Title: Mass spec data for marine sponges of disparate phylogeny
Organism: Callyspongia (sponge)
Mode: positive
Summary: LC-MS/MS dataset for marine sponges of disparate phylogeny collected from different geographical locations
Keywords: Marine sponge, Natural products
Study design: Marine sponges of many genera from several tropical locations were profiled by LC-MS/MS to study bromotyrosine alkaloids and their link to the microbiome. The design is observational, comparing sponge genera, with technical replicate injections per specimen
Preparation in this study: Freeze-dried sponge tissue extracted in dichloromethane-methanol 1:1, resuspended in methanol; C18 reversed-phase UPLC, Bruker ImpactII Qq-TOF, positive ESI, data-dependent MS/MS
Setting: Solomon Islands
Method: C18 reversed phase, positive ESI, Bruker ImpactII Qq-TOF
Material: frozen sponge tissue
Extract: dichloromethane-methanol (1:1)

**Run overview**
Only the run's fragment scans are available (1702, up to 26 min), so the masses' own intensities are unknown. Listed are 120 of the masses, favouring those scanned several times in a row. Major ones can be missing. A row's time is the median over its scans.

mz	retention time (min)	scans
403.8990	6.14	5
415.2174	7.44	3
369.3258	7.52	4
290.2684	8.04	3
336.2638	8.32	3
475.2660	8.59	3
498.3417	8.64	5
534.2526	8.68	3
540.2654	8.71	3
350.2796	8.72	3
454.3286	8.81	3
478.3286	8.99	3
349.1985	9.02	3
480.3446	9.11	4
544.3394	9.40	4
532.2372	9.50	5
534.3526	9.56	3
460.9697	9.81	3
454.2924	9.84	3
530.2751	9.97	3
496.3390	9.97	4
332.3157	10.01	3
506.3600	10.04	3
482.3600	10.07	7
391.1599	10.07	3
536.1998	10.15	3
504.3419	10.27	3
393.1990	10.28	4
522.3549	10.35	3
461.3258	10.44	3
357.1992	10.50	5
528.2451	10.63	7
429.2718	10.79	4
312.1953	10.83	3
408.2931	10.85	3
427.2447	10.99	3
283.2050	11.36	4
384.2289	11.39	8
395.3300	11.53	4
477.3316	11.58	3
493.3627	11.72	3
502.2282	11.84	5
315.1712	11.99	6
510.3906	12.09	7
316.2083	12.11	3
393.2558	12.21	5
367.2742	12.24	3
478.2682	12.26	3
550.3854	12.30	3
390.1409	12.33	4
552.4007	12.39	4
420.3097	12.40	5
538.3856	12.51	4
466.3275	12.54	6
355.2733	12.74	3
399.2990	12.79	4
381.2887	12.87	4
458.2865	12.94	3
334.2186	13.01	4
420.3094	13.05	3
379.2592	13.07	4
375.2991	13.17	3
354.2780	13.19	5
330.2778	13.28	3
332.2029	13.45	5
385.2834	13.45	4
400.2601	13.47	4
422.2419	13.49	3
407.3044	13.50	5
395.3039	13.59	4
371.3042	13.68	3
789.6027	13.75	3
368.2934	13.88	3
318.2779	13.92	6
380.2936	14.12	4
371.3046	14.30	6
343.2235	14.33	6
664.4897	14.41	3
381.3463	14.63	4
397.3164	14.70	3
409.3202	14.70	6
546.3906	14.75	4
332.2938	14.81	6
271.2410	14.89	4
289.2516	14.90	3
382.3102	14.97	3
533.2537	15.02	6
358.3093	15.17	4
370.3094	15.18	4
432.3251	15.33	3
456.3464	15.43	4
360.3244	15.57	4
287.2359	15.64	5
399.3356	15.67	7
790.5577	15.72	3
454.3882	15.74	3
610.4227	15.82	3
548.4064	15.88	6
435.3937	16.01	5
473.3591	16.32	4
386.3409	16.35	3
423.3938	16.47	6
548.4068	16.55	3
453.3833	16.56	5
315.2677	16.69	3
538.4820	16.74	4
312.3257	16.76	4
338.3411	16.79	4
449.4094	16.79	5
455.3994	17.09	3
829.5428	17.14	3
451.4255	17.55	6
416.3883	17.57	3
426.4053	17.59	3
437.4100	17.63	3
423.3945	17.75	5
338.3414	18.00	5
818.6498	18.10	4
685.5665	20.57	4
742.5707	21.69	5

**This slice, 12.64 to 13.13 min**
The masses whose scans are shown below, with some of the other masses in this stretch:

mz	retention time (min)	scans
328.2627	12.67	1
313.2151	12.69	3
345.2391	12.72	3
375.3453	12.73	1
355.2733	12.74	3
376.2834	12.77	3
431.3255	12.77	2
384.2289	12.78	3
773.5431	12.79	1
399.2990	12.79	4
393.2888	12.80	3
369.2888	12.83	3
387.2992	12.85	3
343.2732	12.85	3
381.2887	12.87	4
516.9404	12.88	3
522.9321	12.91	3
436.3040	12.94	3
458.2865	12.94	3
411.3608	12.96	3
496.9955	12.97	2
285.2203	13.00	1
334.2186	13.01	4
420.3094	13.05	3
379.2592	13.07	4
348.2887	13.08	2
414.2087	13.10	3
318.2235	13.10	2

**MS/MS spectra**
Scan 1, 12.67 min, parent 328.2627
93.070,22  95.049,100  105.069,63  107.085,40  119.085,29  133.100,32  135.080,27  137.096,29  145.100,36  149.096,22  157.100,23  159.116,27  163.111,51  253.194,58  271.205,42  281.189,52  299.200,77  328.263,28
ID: Fragments with one fitting formula: 159.116 C12H15+, 157.100 C12H13+, 145.100 C11H13+, 133.100 C10H13+, 119.085 C9H11+, 107.085 C8H11+, 105.069 C8H9+, 93.070 C7H9+.

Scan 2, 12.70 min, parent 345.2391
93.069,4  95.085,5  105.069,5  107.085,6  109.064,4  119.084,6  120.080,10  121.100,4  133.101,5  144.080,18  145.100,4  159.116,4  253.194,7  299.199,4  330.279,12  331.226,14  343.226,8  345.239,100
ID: Neutral losses: C2H6O to 299.199. Fragments with one fitting formula: 145.100 C11H13+, 144.080 C10H10N+, 133.101 C10H13+, 121.100 C9H13+, 120.080 C8H10N+, 119.084 C9H11+, 107.085 C8H11+, 105.069 C8H9+, 95.085 C7H11+, 93.069 C7H9+. Possible markers: 120.080 (phenylalanine immonium).

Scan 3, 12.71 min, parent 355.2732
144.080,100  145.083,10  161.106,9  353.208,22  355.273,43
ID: Ion C23H35N2O+, likely [M+H]+ of C23H34N2O; structure open. Confidence 0.89. Class: Indoles and derivatives.
Peaks:
144.080 C10H10N+
161.106 C10H13N2+
355.273 C23H35N2O+ (precursor)

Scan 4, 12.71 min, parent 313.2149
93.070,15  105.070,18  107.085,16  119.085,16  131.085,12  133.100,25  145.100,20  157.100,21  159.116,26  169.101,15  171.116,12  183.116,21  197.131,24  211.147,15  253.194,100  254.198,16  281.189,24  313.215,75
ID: The ion is C21H29O2+. Confidence 1.00.
Peaks:
93.070 C7H9+
105.070 C8H9+
107.085 C8H11+
119.085 C9H11+
131.085 C10H11+
133.100 C10H13+
145.100 C11H13+
157.100 C12H13+
159.116 C12H15+
169.101 C13H13+
171.116 C13H15+
183.116 C14H15+
197.131 C15H17+
211.147 C16H19+
253.194 C19H25+
281.189 C20H25O+
313.215 C21H29O2+ (precursor)

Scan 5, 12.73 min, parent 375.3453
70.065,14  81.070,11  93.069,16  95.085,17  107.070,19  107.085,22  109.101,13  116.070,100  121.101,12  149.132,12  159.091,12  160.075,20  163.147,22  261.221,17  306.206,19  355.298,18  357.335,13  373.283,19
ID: Neutral losses: H2O to 357.335. Fragments with one fitting formula: 163.147 C12H19+, 159.091 C10H11N2+, 149.132 C11H17+, 121.101 C9H13+, 116.070 C5H10NO2+, 109.101 C8H13+, 107.085 C8H11+, 107.070 C4H11O3+, 95.085 C7H11+, 93.069 C7H9+, 81.070 C6H9+, 70.065 C4H8N+.

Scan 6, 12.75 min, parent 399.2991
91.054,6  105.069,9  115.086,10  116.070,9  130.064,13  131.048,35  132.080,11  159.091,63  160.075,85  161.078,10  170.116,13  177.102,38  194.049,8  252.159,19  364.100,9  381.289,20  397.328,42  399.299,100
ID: Ion C25H39N2O2+, likely [M+H]+ of C25H38N2O2; structure open. Confidence 0.75.
Peaks:
91.054 C7H7+
105.069 C8H9+
115.086 C5H11N2O+
116.070 C5H10NO2+
130.064 C9H8N+
131.048 C9H7O+
132.080 C9H10N+
159.091 C10H11N2+
160.075 C10H10NO+
170.116 C9H16NO2+
177.102 C10H13N2O+
381.289 C25H37N2O+
399.299 C25H39N2O2+ (precursor)

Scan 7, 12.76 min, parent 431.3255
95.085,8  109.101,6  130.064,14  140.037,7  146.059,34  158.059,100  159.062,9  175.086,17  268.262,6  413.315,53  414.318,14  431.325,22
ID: Ion C26H43N2O3+, likely [M+H]+ of C26H42N2O3; structure open. Confidence 0.77.
Peaks:
95.085 C7H11+
109.101 C8H13+
130.064 C9H8N+
146.059 C9H8NO+
158.059 C10H8NO+
175.086 C10H11N2O+
268.262 C17H34NO+
413.315 C26H41N2O2+
431.325 C26H43N2O3+ (precursor)

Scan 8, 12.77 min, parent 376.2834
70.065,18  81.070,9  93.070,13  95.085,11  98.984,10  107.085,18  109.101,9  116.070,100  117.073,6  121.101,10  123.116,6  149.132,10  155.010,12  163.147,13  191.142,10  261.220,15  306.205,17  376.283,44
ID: Level 3: related to FA 18:3 amide of leucine, with -CH4 (-16.0313 Da). Formula C23H37NO3, [M+H]+. The formula is firmer than the structure.
Peaks:
70.065 C4H8N+
81.070 C6H9+
93.070 C7H9+
95.085 C7H11+
107.085 C8H11+
109.101 C8H13+
116.070 C5H10NO2+
121.101 C9H13+
149.132 C11H17+
163.147 C12H19+
261.220 C18H29O+
376.283 C23H38NO3+ (precursor)

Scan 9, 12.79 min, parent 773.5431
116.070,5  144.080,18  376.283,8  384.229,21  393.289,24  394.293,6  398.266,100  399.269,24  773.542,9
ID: Appears at about the same time as scan 8, and together they fit one molecule, C23H37NO3, as [M+H]+ there and [2M+Na]+ here. The ion is then C46H74N2NaO6+.
Peaks:
116.070 C5H10NO2+
144.080 C10H10N+
398.266 C23H37NNaO3+
773.542 C46H74N2NaO6+ (precursor)

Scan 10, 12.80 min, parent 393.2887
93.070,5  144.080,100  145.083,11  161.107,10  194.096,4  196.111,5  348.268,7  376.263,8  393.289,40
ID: Ion C26H37N2O+, likely [M+H]+ of C26H36N2O; structure open. Confidence 0.82. Class: Indoles and derivatives.
Peaks:
93.070 C7H9+
144.080 C10H10N+
161.107 C10H13N2+
194.096 C14H12N+
196.111 C14H14N+
348.268 C25H34N+
376.263 C26H34NO+
393.289 C26H37N2O+ (precursor)

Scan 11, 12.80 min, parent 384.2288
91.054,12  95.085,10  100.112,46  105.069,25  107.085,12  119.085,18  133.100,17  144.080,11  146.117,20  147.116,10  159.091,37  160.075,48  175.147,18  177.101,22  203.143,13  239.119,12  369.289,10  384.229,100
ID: Fragments with one fitting formula: 159.091 C10H11N2+, 147.116 C11H15+, 144.080 C10H10N+, 133.100 C10H13+, 119.085 C9H11+, 107.085 C8H11+, 105.069 C8H9+, 100.112 C6H14N+, 95.085 C7H11+, 91.054 C7H7+. Possible markers: 159.091 (tryptophan immonium), 91.054 (benzyl or tropylium). Formula candidates: C22H30N3O3+, score 0.26.

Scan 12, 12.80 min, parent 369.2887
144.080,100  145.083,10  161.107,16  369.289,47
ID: The ion is C24H37N2O+. Confidence 1.00. Class: Indoles and derivatives.
Peaks:
144.080 C10H10N+
161.107 C10H13N2+
369.289 C24H37N2O+ (precursor)

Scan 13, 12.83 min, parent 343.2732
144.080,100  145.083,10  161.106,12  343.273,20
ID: Putatively tryptamine-C12:0 (C22H34N2O, [M+H]+): CCCCCCCCCCCC(=O)NCCc1c[nH]c2ccccc12 Chain, branch and double-bond positions are not determined.
Peaks:
144.080 C10H10N+
161.106 C10H13N2+
343.273 C22H35N2O+ (precursor)

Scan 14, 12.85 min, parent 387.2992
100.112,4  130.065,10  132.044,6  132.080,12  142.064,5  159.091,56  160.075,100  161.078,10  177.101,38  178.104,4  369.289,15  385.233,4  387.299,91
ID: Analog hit: FA 18:1 amide of serotonin | [M+H]+ | delta -54.0470 | -C4H6. Formula C24H38N2O2, [M+H]+. Treat the relationship as a lead only.
Peaks:
130.065 C9H8N+
132.044 C8H6NO+
132.080 C9H10N+
142.064 C10H8N+
159.091 C10H11N2+
160.075 C10H10NO+
177.101 C10H13N2O+
369.289 C24H37N2O+
387.299 C24H39N2O2+ (precursor)

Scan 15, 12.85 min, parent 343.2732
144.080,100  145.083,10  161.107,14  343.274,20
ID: [M+H]+ of tryptamine-C12:0 (C22H34N2O); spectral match. CCCCCCCCCCCC(=O)NCCc1c[nH]c2ccccc12 Chain isomers are possible.
Peaks:
144.080 C10H10N+
161.107 C10H13N2+
343.274 C22H35N2O+ (precursor)

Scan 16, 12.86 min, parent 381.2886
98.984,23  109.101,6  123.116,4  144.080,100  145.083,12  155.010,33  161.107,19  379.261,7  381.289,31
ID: Ion C25H37N2O+, likely [M+H]+ of C25H36N2O; structure open. Confidence 0.72.
Chance of each structure for C25H36N2O [M+H]+:
CC(C)=CCCC(C)=CCCC(C)CC(=O)NCCc1c[nH]c2ccccc12 (in silico) (16%)
not listed (84%)
Peaks:
109.101 C8H13+
123.116 C9H15+
144.080 C10H10N+
161.107 C10H13N2+
381.289 C25H37N2O+ (precursor)

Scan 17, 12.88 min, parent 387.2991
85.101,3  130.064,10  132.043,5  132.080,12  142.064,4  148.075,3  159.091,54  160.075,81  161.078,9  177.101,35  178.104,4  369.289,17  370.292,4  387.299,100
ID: Ion C24H39N2O2+, likely [M+H]+ of C24H38N2O2; structure open. Confidence 0.93. Class: Indoles and derivatives.
Chance of each structure for C24H38N2O2 [M+H]+:
N-[2-(5-hydroxy-1H-indol-3-yl)ethyl]tetradecanamide, CCCCCCCCCCCCCC(=O)NCCc1c[nH]c2ccc(O)cc12 (in silico) (11%)
not listed (89%)
Peaks:
85.101 C6H13+
130.064 C9H8N+
132.043 C8H6NO+
132.080 C9H10N+
142.064 C10H8N+
148.075 C9H10NO+
159.091 C10H11N2+
160.075 C10H10NO+
177.101 C10H13N2O+
369.289 C24H37N2O+
387.299 C24H39N2O2+ (precursor)

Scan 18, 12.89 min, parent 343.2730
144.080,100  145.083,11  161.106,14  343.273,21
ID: [M+H]+, C22H34N2O, CCCCCCCCCCCC(=O)NCCc1c[nH]c2ccccc12, tryptamine-C12:0 [level 2] The spectrum does not place double bonds or branches.
Peaks:
144.080 C10H10N+
161.106 C10H13N2+
343.273 C22H35N2O+ (precursor)

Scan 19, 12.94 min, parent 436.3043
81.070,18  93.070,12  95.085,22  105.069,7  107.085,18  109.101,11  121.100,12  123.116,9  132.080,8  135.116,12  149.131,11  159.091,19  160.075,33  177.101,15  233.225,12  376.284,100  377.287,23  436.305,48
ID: Tentative composition C25H42NO5+. Confidence 0.53.
Peaks:
81.070 C6H9+
93.070 C7H9+
95.085 C7H11+
105.069 C8H9+
107.085 C8H11+
109.101 C8H13+
121.100 C9H13+
123.116 C9H15+
132.080 C9H10N+
135.116 C10H15+
149.131 C11H17+
160.075 C10H10NO+
233.225 C17H29+
376.284 C23H38NO3+
436.305 C25H42NO5+ (precursor)

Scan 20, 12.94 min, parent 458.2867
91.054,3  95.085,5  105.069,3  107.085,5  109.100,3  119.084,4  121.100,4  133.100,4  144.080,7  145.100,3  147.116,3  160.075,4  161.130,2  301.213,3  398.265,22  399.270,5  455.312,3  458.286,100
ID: Ion C25H41NNaO5+, likely [M+Na]+ of C25H41NO5; structure open. Confidence 0.89.
Peaks:
91.054 C7H7+
95.085 C7H11+
105.069 C8H9+
107.085 C8H11+
109.100 C8H13+
121.100 C9H13+
133.100 C10H13+
144.080 C10H10N+
145.100 C11H13+
147.116 C11H15+
160.075 C10H10NO+
301.213 C18H30NaO2+
398.265 C23H37NNaO3+
458.286 C25H41NNaO5+ (precursor)

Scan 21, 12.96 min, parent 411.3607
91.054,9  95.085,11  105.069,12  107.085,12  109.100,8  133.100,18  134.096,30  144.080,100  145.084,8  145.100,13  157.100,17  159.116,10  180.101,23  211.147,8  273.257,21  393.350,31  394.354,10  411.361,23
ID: Neutral losses: H2O to 393.350. Fragments with one fitting formula: 157.100 C12H13+, 144.080 C10H10N+, 134.096 C9H12N+, 109.100 C8H13+, 107.085 C8H11+, 105.069 C8H9+, 95.085 C7H11+, 91.054 C7H7+.

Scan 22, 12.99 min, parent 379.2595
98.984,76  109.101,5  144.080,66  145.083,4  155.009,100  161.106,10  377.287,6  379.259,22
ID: Tentative composition C19H40O5P+. Confidence 0.60.
Peaks:
98.984 H4O4P+
109.101 C8H13+
155.009 C3H8O5P+
379.259 C19H40O5P+ (precursor)

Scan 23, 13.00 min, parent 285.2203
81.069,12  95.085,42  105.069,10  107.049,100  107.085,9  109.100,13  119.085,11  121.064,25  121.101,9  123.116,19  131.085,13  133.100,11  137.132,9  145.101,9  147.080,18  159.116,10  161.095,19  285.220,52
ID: The ion is C20H29O+. Confidence 1.00.
Peaks:
81.069 C6H9+
95.085 C7H11+
105.069 C8H9+
107.049 C7H7O+
107.085 C8H11+
109.100 C8H13+
119.085 C9H11+
121.064 C8H9O+
121.101 C9H13+
123.116 C9H15+
131.085 C10H11+
137.132 C10H17+
145.101 C11H13+
147.080 C10H11O+
159.116 C12H15+
161.095 C11H13O+
285.220 C20H29O+ (precursor)

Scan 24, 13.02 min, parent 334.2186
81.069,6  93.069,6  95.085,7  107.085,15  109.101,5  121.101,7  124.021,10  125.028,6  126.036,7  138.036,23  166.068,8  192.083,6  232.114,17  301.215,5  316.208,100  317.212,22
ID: Tentative composition C20H32NOS+. Confidence 0.68.
Peaks:
81.069 C6H9+
93.069 C7H9+
95.085 C7H11+
107.085 C8H11+
109.101 C8H13+
121.101 C9H13+
124.021 C6H6NS+
126.036 C6H8NS+
138.036 C7H8NS+
166.068 C9H12NS+
192.083 C11H14NS+
232.114 C14H18NS+
316.208 C20H30NS+

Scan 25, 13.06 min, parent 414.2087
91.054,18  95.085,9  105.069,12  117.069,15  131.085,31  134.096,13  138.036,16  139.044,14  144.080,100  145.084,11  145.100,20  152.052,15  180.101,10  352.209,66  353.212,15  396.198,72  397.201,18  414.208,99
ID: Tentative composition C24H32NO3S+. Confidence 0.85.
Peaks:
91.054 C7H7+
95.085 C7H11+
105.069 C8H9+
117.069 C9H9+
131.085 C10H11+
134.096 C9H12N+
138.036 C7H8NS+
144.080 C10H10N+
145.100 C11H13+
152.052 C8H10NS+
180.101 C10H14NO2+
352.209 C23H30NS+
396.198 C24H30NO2S+
414.208 C24H32NO3S+ (precursor)

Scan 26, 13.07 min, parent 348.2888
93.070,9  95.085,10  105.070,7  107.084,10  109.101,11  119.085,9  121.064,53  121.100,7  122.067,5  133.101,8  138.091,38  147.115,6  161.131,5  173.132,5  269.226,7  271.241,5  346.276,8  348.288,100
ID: The ion is C22H38NO2+. Confidence 1.00.
Peaks:
93.070 C7H9+
95.085 C7H11+
105.070 C8H9+
107.084 C8H11+
109.101 C8H13+
119.085 C9H11+
121.064 C8H9O+
121.100 C9H13+
133.101 C10H13+
138.091 C8H12NO+
161.131 C12H17+
173.132 C13H17+
269.226 C20H29+
271.241 C20H31+
348.288 C22H38NO2+ (precursor)

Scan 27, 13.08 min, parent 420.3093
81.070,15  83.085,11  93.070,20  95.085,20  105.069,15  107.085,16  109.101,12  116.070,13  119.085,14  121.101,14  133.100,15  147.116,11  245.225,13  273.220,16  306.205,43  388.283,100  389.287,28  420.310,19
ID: Ion C25H42NO4+, likely [M+H]+ of C25H41NO4; structure open. Confidence 0.76.
Peaks:
81.070 C6H9+
83.085 C6H11+
93.070 C7H9+
95.085 C7H11+
105.069 C8H9+
107.085 C8H11+
109.101 C8H13+
116.070 C5H10NO2+
119.085 C9H11+
121.101 C9H13+
133.100 C10H13+
147.116 C11H15+
245.225 C18H29+
273.220 C19H29O+
306.205 C18H28NO3+
388.283 C24H38NO3+
420.310 C25H42NO4+ (precursor)

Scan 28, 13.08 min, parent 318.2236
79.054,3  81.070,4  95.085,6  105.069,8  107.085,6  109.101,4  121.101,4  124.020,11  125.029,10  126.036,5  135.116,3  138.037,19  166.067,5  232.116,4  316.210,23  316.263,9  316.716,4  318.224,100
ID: Formula candidates: C20H32NS+, score 0.87. Assuming C20H32NS+: fragment formulas: 232.116 C14H18NS+, 166.067 C9H12NS+, 138.037 C7H8NS+, 135.116 C10H15+, 124.020 C6H6NS+, 121.101 C9H13+, 109.101 C8H13+, 107.085 C8H11+, 105.069 C8H9+, 95.085 C7H11+, 81.070 C6H9+, 79.054 C6H7+.

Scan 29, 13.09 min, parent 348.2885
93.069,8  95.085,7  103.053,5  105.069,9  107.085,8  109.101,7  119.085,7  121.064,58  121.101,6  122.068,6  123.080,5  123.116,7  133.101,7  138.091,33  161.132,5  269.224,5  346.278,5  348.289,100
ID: The ion is C22H38NO2+. Confidence 1.00.
Peaks:
93.069 C7H9+
95.085 C7H11+
103.053 C8H7+
105.069 C8H9+
107.085 C8H11+
109.101 C8H13+
119.085 C9H11+
121.064 C8H9O+
121.101 C9H13+
123.080 C8H11O+
123.116 C9H15+
133.101 C10H13+
138.091 C8H12NO+
161.132 C12H17+
348.289 C22H38NO2+ (precursor)

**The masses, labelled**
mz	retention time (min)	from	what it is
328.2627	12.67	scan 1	unlabelled
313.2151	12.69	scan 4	C21H29O2+
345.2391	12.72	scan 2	unlabelled
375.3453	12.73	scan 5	unlabelled
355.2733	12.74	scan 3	probably C23H34N2O [M+H]+
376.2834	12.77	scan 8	probably C23H37NO3 [M+H]+
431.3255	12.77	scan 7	probably C26H42N2O3 [M+H]+
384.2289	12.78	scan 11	unlabelled
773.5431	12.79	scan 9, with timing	probably [2M+Na]+ of the molecule that gives 376.2834 (C23H37NO3)
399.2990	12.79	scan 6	probably C25H38N2O2 [M+H]+
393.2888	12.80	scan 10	probably C26H36N2O [M+H]+
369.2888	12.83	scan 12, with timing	probably [M+H-H2O]+ of the molecule that gives 387.2992 (C24H38N2O2)
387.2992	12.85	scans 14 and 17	probably C24H38N2O2 [M+H]+
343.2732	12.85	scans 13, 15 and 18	putatively tryptamine-C12:0 or an isomer, C22H34N2O [M+H]+
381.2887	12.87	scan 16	probably C25H36N2O [M+H]+
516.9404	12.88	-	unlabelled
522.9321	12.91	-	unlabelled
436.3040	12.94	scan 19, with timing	probably [M+H]+ of the molecule that gives 458.2865 (C25H41NO5)
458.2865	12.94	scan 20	probably C25H41NO5 [M+Na]+
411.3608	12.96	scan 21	unlabelled
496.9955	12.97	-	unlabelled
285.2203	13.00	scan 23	C20H29O+
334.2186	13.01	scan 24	tentatively C20H32NOS+
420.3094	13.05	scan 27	probably C25H41NO4 [M+H]+
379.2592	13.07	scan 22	tentatively C19H40O5P+
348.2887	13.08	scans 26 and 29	C22H38NO2+
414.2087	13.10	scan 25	tentatively C24H32NO3S+
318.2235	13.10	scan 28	unlabelled

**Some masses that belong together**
- At 12.77 min, 2 masses probably come from one molecule, C23H37NO3: 376.2834 [M+H]+ and 773.5431 [2M+Na]+.
- At 12.85 min, 2 masses probably come from one molecule, C24H38N2O2: 387.2992 [M+H]+ and 369.2888 [M+H-H2O]+.
- At 12.94 min, 2 masses probably come from one molecule, C25H41NO5: 458.2865 [M+Na]+ and 436.3040 [M+H]+.